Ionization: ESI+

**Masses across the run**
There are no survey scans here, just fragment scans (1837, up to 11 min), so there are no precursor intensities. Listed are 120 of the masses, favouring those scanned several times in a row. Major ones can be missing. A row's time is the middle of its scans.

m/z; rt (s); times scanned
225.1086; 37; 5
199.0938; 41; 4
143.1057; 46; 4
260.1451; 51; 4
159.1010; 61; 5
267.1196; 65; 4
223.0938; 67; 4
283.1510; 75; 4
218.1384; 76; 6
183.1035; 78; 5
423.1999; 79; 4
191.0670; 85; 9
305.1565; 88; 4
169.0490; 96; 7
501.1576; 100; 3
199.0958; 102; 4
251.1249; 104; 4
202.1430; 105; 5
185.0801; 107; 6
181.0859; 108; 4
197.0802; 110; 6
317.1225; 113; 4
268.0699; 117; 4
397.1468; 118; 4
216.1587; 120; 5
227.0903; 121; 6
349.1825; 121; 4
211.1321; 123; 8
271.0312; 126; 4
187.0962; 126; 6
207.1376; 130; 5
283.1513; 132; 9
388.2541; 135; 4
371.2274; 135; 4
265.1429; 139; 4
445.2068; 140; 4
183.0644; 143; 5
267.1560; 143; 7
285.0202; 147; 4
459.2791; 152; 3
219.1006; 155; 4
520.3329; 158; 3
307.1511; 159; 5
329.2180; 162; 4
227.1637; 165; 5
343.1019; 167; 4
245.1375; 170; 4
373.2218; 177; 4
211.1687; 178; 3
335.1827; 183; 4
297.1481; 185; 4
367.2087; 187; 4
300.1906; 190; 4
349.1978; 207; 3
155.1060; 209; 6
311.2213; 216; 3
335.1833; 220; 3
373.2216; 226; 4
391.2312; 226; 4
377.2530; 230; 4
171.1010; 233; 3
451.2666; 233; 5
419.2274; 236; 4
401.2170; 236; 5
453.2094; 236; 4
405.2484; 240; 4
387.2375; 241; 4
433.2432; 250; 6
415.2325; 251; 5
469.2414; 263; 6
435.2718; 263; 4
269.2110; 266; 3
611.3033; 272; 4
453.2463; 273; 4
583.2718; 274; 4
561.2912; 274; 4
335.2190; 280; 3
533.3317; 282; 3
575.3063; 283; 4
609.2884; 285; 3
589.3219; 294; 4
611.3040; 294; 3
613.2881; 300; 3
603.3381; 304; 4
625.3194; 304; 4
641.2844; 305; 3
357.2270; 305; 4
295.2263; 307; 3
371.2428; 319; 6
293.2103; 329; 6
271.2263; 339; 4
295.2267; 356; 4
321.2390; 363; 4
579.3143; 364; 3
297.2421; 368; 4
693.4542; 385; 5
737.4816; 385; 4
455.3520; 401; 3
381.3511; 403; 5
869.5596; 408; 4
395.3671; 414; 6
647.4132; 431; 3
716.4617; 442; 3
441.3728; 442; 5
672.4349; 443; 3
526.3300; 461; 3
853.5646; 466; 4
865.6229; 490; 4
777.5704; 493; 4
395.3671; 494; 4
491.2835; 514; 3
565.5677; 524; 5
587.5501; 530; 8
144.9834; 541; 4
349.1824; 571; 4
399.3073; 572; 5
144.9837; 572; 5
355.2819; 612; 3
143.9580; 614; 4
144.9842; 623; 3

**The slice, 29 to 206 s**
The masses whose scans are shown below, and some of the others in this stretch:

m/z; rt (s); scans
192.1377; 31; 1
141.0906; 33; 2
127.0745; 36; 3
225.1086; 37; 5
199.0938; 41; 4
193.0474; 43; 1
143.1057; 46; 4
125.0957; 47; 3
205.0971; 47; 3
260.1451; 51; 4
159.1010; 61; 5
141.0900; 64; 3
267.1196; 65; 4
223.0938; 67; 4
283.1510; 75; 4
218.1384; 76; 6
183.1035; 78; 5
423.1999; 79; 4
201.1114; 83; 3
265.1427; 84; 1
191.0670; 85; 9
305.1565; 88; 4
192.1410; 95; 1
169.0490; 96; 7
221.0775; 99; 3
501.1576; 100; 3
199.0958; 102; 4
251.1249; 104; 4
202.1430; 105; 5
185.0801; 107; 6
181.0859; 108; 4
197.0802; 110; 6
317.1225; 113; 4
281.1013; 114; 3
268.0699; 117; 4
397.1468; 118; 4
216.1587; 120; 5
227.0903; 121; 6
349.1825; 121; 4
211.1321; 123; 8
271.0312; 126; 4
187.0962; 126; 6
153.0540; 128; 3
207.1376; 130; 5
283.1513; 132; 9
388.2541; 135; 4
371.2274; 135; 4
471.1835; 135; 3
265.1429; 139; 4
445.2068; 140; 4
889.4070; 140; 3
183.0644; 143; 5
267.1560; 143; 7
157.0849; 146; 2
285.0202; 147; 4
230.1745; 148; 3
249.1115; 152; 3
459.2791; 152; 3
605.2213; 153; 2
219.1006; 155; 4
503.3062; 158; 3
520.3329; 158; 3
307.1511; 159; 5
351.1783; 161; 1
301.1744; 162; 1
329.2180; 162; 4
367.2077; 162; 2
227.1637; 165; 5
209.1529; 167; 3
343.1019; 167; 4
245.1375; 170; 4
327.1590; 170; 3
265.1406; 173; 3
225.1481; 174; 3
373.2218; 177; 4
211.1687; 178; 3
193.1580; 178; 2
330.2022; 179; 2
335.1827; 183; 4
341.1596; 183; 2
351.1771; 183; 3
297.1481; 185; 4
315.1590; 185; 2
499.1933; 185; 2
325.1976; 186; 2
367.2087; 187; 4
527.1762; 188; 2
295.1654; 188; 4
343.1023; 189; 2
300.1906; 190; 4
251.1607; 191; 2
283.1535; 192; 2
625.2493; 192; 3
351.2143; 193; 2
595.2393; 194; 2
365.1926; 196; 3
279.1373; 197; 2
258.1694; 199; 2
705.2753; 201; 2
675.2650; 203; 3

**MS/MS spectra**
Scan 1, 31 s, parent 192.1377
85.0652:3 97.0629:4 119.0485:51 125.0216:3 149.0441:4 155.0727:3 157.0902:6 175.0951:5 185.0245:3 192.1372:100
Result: Best ion formula, uncertain: C12H18NO+. Class: Benzene and substituted derivatives.
Assigned peaks:
  85.0652 = C5H9O+
  119.0485 = C8H7O+ loss of C4H11N
  192.1372 = C12H18NO+ precursor

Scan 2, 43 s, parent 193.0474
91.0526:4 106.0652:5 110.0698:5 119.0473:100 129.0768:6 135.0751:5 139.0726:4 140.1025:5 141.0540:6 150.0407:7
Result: Losses from the precursor: C2H2O3 to 119.0473. No confident formula. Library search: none.

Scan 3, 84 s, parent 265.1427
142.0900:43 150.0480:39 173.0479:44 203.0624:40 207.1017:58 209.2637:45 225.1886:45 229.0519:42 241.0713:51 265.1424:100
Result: Best ion formula, uncertain: C15H21O4+. Some main peaks are unassigned, so the spectrum may be mixed.

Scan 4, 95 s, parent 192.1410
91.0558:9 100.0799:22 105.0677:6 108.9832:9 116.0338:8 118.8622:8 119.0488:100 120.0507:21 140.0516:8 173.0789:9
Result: No confident formula. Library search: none.

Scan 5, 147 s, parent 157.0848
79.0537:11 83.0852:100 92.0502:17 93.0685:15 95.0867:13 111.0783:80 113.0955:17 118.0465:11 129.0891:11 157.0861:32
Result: Losses from the precursor: CO2 to 113.0955, CH2O2 to 111.0783, CH2O2 + H2O to 93.0685, C2H2O3 to 83.0852. By mass alone: 83.0852 C6H11+, 79.0537 C6H7+. No confident formula. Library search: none.

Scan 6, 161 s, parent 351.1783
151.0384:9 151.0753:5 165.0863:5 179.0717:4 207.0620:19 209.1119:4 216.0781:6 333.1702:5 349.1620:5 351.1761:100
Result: Best ion formula, uncertain: C17H28NaO6+.

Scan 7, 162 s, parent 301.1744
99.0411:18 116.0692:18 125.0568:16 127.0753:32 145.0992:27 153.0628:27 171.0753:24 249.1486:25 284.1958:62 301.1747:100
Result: Best ion formula, uncertain: C14H25N2O5+. A better scan would help confirm this.

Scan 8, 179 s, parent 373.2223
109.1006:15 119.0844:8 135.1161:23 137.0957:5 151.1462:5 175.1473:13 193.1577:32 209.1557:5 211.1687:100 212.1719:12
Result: [M+H]+ of C19H32O7; a weak lead is CC1=C(CCC(C)OC2OC(CO)C(O)C(O)C2O)C(C)(C)CC(=O)C1 or something close to it. Class: Fatty Acyls.
Assigned peaks:
  109.1006 = C8H13+
  119.0844 = C9H11+
  135.1161 = C10H15+
  137.0957 = C9H13O+
  175.1473 = C13H19+
  193.1577 = C13H21O+
  211.1687 = C13H23O2+

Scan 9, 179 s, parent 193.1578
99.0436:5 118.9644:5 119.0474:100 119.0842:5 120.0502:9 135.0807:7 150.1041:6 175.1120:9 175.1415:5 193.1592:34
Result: The ion is C13H21O+. A better scan would help confirm this.

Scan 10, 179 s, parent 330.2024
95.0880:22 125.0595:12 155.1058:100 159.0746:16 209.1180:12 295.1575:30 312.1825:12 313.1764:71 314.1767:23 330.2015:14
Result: [M+H]+ of C15H27N3O5, probably 5-(carbamoylamino)-2-(8-oxononanoylamino)pentanoic acid, CC(=O)CCCCCCC(=O)NC(CCCNC(N)=O)C(=O)O.
Possible structures for C15H27N3O5 [M+H]+ (probability):
  5-(carbamoylamino)-2-(8-oxononanoylamino)pentanoic acid, CC(=O)CCCCCCC(=O)NC(CCCNC(N)=O)C(=O)O (71%)
  other (29%)
Assigned peaks:
  125.0595 = C7H9O2+
  155.1058 = C9H15O2+ (piece *C(=O)CCCCCCC(C)=O)
  313.1764 = C15H25N2O5+ loss of NH3
  330.2015 = C15H28N3O5+ precursor

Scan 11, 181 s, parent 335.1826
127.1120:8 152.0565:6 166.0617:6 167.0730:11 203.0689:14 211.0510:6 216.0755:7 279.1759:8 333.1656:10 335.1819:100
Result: Best ion formula, uncertain: C17H28NaO5+. A better scan would help confirm this.

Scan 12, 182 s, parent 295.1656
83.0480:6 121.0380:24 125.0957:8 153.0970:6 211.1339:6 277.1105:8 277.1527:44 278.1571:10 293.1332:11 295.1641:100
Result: Best ion formula, uncertain: C15H23N2O4+. A better scan would help confirm this.

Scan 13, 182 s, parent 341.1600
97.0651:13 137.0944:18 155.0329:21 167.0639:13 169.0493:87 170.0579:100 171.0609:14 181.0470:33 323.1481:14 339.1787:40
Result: C17H25O7+; most likely C17H24O7 as [M+H]+. No structure assigned. A better scan would help confirm this.
Assigned peaks:
  97.0651 = C6H9O+
  155.0329 = C7H7O4+
  169.0493 = C8H9O4+
  170.0579 = C8H10O4+•
  323.1481 = C17H23O6+ loss of H2O

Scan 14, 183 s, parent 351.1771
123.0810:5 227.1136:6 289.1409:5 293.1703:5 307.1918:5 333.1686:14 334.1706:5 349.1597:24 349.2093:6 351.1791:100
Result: Best ion formula, uncertain: C17H28NaO6+. A better scan would help confirm this.

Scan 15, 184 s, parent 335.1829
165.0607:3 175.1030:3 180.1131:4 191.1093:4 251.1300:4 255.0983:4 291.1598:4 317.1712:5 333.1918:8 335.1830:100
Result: Best ion formula, uncertain: C17H28NaO5+. A better scan would help confirm this.

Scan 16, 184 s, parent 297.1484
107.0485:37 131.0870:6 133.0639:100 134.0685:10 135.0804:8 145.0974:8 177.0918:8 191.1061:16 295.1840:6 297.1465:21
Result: C19H21O3+; most likely C19H20O3 as [M+H]+. No structure assigned.
Assigned peaks:
  107.0485 = C7H7O+
  133.0639 = C9H9O+
  135.0804 = C9H11O+
  191.1061 = C12H15O2+
  297.1465 = C19H21O3+ precursor

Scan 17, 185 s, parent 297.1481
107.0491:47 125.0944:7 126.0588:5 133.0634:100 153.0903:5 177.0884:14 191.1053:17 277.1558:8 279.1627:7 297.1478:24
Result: The ion is C19H21O3+. A better scan would help confirm this.

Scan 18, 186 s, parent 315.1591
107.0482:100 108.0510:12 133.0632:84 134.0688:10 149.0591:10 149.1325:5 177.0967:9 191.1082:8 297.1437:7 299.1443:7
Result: C19H23O4+; most likely C19H22O4 as [M+H]+. No structure assigned. A better scan would help confirm this.
Possible structures for C19H22O4 [M+H]+ (probability):
  Platyphyllonol, O=C(CCc1ccc(O)cc1)CC(O)CCc1ccc(O)cc1 (12%)
  other (88%)
Assigned peaks:
  107.0482 = C7H7O+
  149.0591 = C9H9O2+
  149.1325 = C11H17+

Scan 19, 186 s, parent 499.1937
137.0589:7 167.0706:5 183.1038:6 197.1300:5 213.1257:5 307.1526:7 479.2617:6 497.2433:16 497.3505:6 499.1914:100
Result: Best ion formula, uncertain: C25H32NaO9+. A better scan would help confirm this.

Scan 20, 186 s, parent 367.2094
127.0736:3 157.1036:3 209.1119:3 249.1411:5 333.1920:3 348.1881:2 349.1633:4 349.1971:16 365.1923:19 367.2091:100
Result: Best ion formula, uncertain: C18H32NaO6+.

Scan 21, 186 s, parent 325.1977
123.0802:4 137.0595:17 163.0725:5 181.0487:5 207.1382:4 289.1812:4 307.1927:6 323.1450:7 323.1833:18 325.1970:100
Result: By mass alone: 123.0802 C8H11O+. No confident formula. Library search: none.

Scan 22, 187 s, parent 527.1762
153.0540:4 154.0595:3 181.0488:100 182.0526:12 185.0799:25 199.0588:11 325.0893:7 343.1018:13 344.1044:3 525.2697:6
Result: [M+H]+ of C24H30O13; a weak lead is COc1cc(C(=O)OCC2OC(Oc3cc(OC)c(OC)c(OC)c3)C(O)C(O)C2O)cc(OC)c1O or something close to it. Class: Tannins.
Possible structures for C24H30O13 [M+H]+ (probability):
  COc1cc(C(=O)OCC2OC(Oc3cc(OC)c(OC)c(OC)c3)C(O)C(O)C2O)cc(OC)c1O (12%)
  COc1cc(OC)c(OC2OC(COC(=O)c3cc(OC)c(O)c(OC)c3)C(O)C(O)C2O)c(OC)c1 (in silico) (4%)
  other (84%)
Assigned peaks:
  181.0488 = C9H9O4+
  185.0799 = C9H13O4+
  199.0588 = C9H11O5+
  343.1018 = C15H19O9+

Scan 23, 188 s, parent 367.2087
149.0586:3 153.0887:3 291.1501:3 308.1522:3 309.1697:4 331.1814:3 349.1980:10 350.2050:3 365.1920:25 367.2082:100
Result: Best ion formula, uncertain: C18H32NaO6+.

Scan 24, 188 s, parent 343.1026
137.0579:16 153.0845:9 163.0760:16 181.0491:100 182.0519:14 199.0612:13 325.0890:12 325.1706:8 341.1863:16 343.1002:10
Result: Best ion formula, uncertain: C15H19O9+.
Assigned peaks:
  163.0760 = C10H11O2+
  181.0491 = C9H9O4+
  343.1002 = C15H19O9+ precursor

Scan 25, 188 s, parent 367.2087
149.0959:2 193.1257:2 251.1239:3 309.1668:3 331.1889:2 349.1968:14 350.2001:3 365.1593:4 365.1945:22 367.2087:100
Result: Best ion formula, uncertain: C18H32NaO6+.

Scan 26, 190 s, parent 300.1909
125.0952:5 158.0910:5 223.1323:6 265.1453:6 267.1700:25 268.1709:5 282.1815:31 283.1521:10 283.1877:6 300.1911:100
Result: Best ion formula, uncertain: C14H26N3O4+. A better scan would help confirm this.

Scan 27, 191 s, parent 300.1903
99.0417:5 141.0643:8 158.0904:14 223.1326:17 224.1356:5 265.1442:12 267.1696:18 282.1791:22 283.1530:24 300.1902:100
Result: Best ion formula, uncertain: C14H26N3O4+. A better scan would help confirm this.

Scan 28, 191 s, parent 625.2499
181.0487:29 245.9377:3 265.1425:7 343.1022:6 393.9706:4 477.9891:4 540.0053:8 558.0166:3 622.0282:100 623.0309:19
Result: Best ion formula, uncertain: C30H41O14+. Some main peaks are unassigned, so the spectrum may be mixed.

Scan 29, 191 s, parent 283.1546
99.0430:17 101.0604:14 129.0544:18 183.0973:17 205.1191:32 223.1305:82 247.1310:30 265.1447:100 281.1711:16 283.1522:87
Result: Best ion formula, uncertain: C15H23O5+.

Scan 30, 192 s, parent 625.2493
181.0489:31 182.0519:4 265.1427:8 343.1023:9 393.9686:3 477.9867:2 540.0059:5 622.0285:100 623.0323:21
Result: Best ion formula, uncertain: C30H41O14+. Some main peaks are unassigned, so the spectrum may be mixed.

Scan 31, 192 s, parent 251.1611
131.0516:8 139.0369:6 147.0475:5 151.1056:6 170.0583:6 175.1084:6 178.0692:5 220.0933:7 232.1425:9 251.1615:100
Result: Best ion formula, uncertain: C13H24NaO3+. A better scan would help confirm this.

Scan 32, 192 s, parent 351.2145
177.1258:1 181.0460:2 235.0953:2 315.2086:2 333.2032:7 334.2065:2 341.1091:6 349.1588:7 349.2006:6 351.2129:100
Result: Losses from the precursor: H2O to 333.2032. No confident formula. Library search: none.

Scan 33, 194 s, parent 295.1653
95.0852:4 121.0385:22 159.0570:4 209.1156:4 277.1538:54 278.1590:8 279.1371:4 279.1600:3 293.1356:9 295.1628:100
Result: Losses from the precursor: H2O to 277.1538. By mass alone: 95.0852 C7H11+. No confident formula. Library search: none.

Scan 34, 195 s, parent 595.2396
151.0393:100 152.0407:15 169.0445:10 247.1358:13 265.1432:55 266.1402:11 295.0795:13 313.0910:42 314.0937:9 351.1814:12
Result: C29H39O13+; most likely C29H38O13 as [M+H]+. No structure assigned. A better scan would help confirm this.
Possible structures for C29H38O13 [M+H]+ (probability):
  COc1cc(C(=O)OCC2OC(OC3CC4(C)COC(C)(C3)C4(O)C=CC(C)=CC(=O)O)C(O)C(O)C2O)ccc1O (29%)
  other (71%)
Assigned peaks:
  151.0393 = C8H7O3+
  265.1432 = C15H21O4+
  295.0795 = C14H15O7+
  313.0910 = C14H17O8+

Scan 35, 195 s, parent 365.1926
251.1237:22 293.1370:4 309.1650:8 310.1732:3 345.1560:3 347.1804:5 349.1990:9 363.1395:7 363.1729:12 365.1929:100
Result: Best ion formula, uncertain: C18H30NaO6+. A better scan would help confirm this.

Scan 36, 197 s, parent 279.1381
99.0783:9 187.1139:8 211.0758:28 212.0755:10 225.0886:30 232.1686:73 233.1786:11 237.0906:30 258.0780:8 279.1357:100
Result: Losses from the precursor: C3H6 to 237.0906, C5H8 to 211.0758. No confident formula. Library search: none.

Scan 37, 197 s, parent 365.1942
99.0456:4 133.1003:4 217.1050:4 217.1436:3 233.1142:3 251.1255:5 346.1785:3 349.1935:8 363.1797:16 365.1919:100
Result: Best ion formula, uncertain: C18H30NaO6+. A better scan would help confirm this.

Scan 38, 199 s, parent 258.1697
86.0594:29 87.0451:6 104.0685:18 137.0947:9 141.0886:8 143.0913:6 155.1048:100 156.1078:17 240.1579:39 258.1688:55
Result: C13H24NO4+; most likely C13H23NO4 as [M+H]+. No structure assigned. Some main peaks are unassigned, so the spectrum may be mixed.

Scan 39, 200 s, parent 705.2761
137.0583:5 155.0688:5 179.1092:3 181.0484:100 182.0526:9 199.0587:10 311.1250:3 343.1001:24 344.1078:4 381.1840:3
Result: Best ion formula, uncertain: C35H45O15+. A better scan would help confirm this.
Assigned peaks:
  181.0484 = C9H9O4+

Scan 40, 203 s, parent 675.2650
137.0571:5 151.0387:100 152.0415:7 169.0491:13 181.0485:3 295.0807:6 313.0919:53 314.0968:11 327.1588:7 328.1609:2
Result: [M+H]+ of C34H42O14; a weak lead is COc1cc(CC(CO)C(CO)Cc2ccc(OC3OC(COC(=O)c4ccc(O)c(OC)c4)C(O)C(O)C3O)c(OC)c2)ccc1O or something close to it. Class: Lignan glycosides.
Possible structures for C34H42O14 [M+H]+ (probability):
  COc1cc(CC(CO)C(CO)Cc2ccc(OC3OC(COC(=O)c4ccc(O)c(OC)c4)C(O)C(O)C3O)c(OC)c2)ccc1O (41%)
  other (59%)
Assigned peaks:
  151.0387 = C8H7O3+
  169.0491 = C8H9O4+
  295.0807 = C14H15O7+
  313.0919 = C14H17O8+
  327.1588 = C20H23O4+

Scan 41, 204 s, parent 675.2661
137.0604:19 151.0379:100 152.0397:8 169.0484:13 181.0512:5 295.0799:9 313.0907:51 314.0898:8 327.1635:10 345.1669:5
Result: Best ion formula, uncertain: C34H43O14+. A better scan would help confirm this.
Possible structures for C34H42O14 [M+H]+ (probability):
  COc1cc(CC(CO)C(CO)Cc2ccc(OC3OC(COC(=O)c4ccc(O)c(OC)c4)C(O)C(O)C3O)c(OC)c2)ccc1O (15%)
  other (85%)
Assigned peaks:
  137.0604 = C8H9O2+
  151.0379 = C8H7O3+
  169.0484 = C8H9O4+
  295.0799 = C14H15O7+
  313.0907 = C14H17O8+
  327.1635 = C13H27O9+

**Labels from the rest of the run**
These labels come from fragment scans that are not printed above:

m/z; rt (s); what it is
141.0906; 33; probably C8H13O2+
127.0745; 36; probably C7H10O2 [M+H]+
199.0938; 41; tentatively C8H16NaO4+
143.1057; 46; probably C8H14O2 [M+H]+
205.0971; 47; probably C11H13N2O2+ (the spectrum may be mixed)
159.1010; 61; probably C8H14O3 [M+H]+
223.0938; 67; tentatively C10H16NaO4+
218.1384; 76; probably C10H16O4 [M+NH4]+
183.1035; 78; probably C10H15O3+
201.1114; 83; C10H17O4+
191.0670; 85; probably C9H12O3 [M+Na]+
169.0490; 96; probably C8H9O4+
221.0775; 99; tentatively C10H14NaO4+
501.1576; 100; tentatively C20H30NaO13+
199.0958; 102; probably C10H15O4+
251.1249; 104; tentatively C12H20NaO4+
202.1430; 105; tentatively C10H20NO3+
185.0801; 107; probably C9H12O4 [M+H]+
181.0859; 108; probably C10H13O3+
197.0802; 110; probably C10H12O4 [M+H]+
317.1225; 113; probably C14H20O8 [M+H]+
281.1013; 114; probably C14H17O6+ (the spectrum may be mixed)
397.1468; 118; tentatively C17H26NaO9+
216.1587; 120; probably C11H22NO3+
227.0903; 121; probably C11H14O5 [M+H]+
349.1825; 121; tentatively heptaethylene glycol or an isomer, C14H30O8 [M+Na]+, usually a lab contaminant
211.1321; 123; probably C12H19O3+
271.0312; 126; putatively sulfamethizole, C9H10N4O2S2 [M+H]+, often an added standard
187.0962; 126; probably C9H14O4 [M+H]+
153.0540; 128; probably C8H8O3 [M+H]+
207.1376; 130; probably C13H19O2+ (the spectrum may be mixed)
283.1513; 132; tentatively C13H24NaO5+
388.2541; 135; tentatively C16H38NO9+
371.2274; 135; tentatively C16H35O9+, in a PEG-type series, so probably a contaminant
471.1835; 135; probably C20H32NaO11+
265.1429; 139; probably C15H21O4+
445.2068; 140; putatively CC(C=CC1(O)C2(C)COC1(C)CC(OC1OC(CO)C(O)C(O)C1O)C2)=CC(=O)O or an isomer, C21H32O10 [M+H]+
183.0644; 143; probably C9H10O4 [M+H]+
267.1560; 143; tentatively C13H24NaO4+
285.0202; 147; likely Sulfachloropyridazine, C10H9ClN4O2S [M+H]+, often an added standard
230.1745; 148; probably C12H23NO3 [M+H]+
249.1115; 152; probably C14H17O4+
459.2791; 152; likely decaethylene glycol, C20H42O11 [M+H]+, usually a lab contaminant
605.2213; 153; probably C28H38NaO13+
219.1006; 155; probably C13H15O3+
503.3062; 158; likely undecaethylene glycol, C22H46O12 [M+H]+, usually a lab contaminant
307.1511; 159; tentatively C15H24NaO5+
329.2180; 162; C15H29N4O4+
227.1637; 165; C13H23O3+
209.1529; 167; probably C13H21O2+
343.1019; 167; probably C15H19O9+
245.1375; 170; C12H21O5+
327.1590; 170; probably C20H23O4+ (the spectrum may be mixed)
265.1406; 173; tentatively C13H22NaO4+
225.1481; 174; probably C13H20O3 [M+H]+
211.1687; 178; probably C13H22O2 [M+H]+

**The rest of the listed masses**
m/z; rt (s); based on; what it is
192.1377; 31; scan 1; tentatively C12H18NO+
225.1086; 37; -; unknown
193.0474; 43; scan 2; unknown
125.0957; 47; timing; probably [M+H-H2O]+ of the molecule that gives 143.1057 (C8H14O2)
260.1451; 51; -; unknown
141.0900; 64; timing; probably [M+H-H2O]+ of the molecule that gives 159.1010 (C8H14O3)
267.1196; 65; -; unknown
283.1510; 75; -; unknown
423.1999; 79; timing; probably [2M+Na]+ of the molecule that gives 218.1384 (C10H16O4)
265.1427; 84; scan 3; tentatively C15H21O4+ (the spectrum may be mixed)
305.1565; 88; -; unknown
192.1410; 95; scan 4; unknown
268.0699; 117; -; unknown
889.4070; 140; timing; probably [2M+H]+ of the molecule that gives 445.2068 (C21H32O10)
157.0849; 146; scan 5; unknown
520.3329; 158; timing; probably [M+NH4]+ of the molecule that gives 503.3062 (likely undecaethylene glycol), usually a lab contaminant
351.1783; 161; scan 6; tentatively C17H28NaO6+
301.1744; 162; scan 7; tentatively C14H25N2O5+
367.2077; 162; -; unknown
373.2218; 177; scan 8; tentatively CC1=C(CCC(C)OC2OC(CO)C(O)C(O)C2O)C(C)(C)CC(=O)C1 or an isomer, C19H32O7 [M+H]+
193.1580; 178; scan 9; probably C13H21O+
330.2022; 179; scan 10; likely 5-(carbamoylamino)-2-(8-oxononanoylamino)pentanoic acid, C15H27N3O5 [M+H]+
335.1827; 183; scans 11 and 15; tentatively C17H28NaO5+
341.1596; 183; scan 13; probably C17H24O7 [M+H]+
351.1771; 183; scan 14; tentatively C17H28NaO6+
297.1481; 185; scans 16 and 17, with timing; probably [M+H-H2O]+ of the molecule that gives 315.1590 (C19H22O4)
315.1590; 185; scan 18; probably C19H22O4 [M+H]+
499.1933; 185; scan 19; tentatively C25H32NaO9+
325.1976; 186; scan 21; unknown
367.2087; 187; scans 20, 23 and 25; tentatively C18H32NaO6+
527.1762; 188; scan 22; tentatively COc1cc(C(=O)OCC2OC(Oc3cc(OC)c(OC)c(OC)c3)C(O)C(O)C2O)cc(OC)c1O or an isomer, C24H30O13 [M+H]+
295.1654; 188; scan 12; tentatively C15H23N2O4+
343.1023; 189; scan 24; tentatively C15H19O9+
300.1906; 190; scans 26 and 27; tentatively C14H26N3O4+
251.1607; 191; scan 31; tentatively C13H24NaO3+
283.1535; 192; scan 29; tentatively C15H23O5+
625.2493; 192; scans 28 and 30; tentatively C30H41O14+ (the spectrum may be mixed)
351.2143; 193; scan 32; unknown
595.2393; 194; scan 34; probably C29H38O13 [M+H]+
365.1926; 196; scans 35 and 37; tentatively C18H30NaO6+
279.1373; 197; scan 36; unknown
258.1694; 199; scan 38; probably C13H23NO4 [M+H]+ (the spectrum may be mixed)
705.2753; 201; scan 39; tentatively C35H45O15+
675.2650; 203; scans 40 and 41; tentatively COc1cc(CC(CO)C(CO)Cc2ccc(OC3OC(COC(=O)c4ccc(O)c(OC)c4)C(O)C(O)C3O)c(OC)c2)ccc1O or an isomer, C34H42O14 [M+H]+

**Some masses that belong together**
- At 46 s, 2 masses probably come from one molecule, C8H14O2: 143.1057 [M+H]+ and 125.0957 [M+H-H2O]+.
- At 61 s, 2 masses probably come from one molecule, C8H14O3: 159.1010 [M+H]+ and 141.0900 [M+H-H2O]+.
- At 76 s, 2 masses probably come from one molecule, C10H16O4: 218.1384 [M+NH4]+ and 423.1999 [2M+Na]+.
- At 140 s, 2 masses probably come from one molecule, putatively CC(C=CC1(O)C2(C)COC1(C)CC(OC1OC(CO)C(O)C(O)C1O)C2)=CC(=O)O or an isomer (C21H32O10): 445.2068 [M+H]+ and 889.4070 [2M+H]+.
- At 158 s, 2 masses probably come from one molecule, likely undecaethylene glycol (C22H46O12), usually a lab contaminant: 503.3062 [M+H]+ and 520.3329 [M+NH4]+.
- At 185 s, 2 masses probably come from one molecule, C19H22O4: 315.1590 [M+H]+ and 297.1481 [M+H-H2O]+.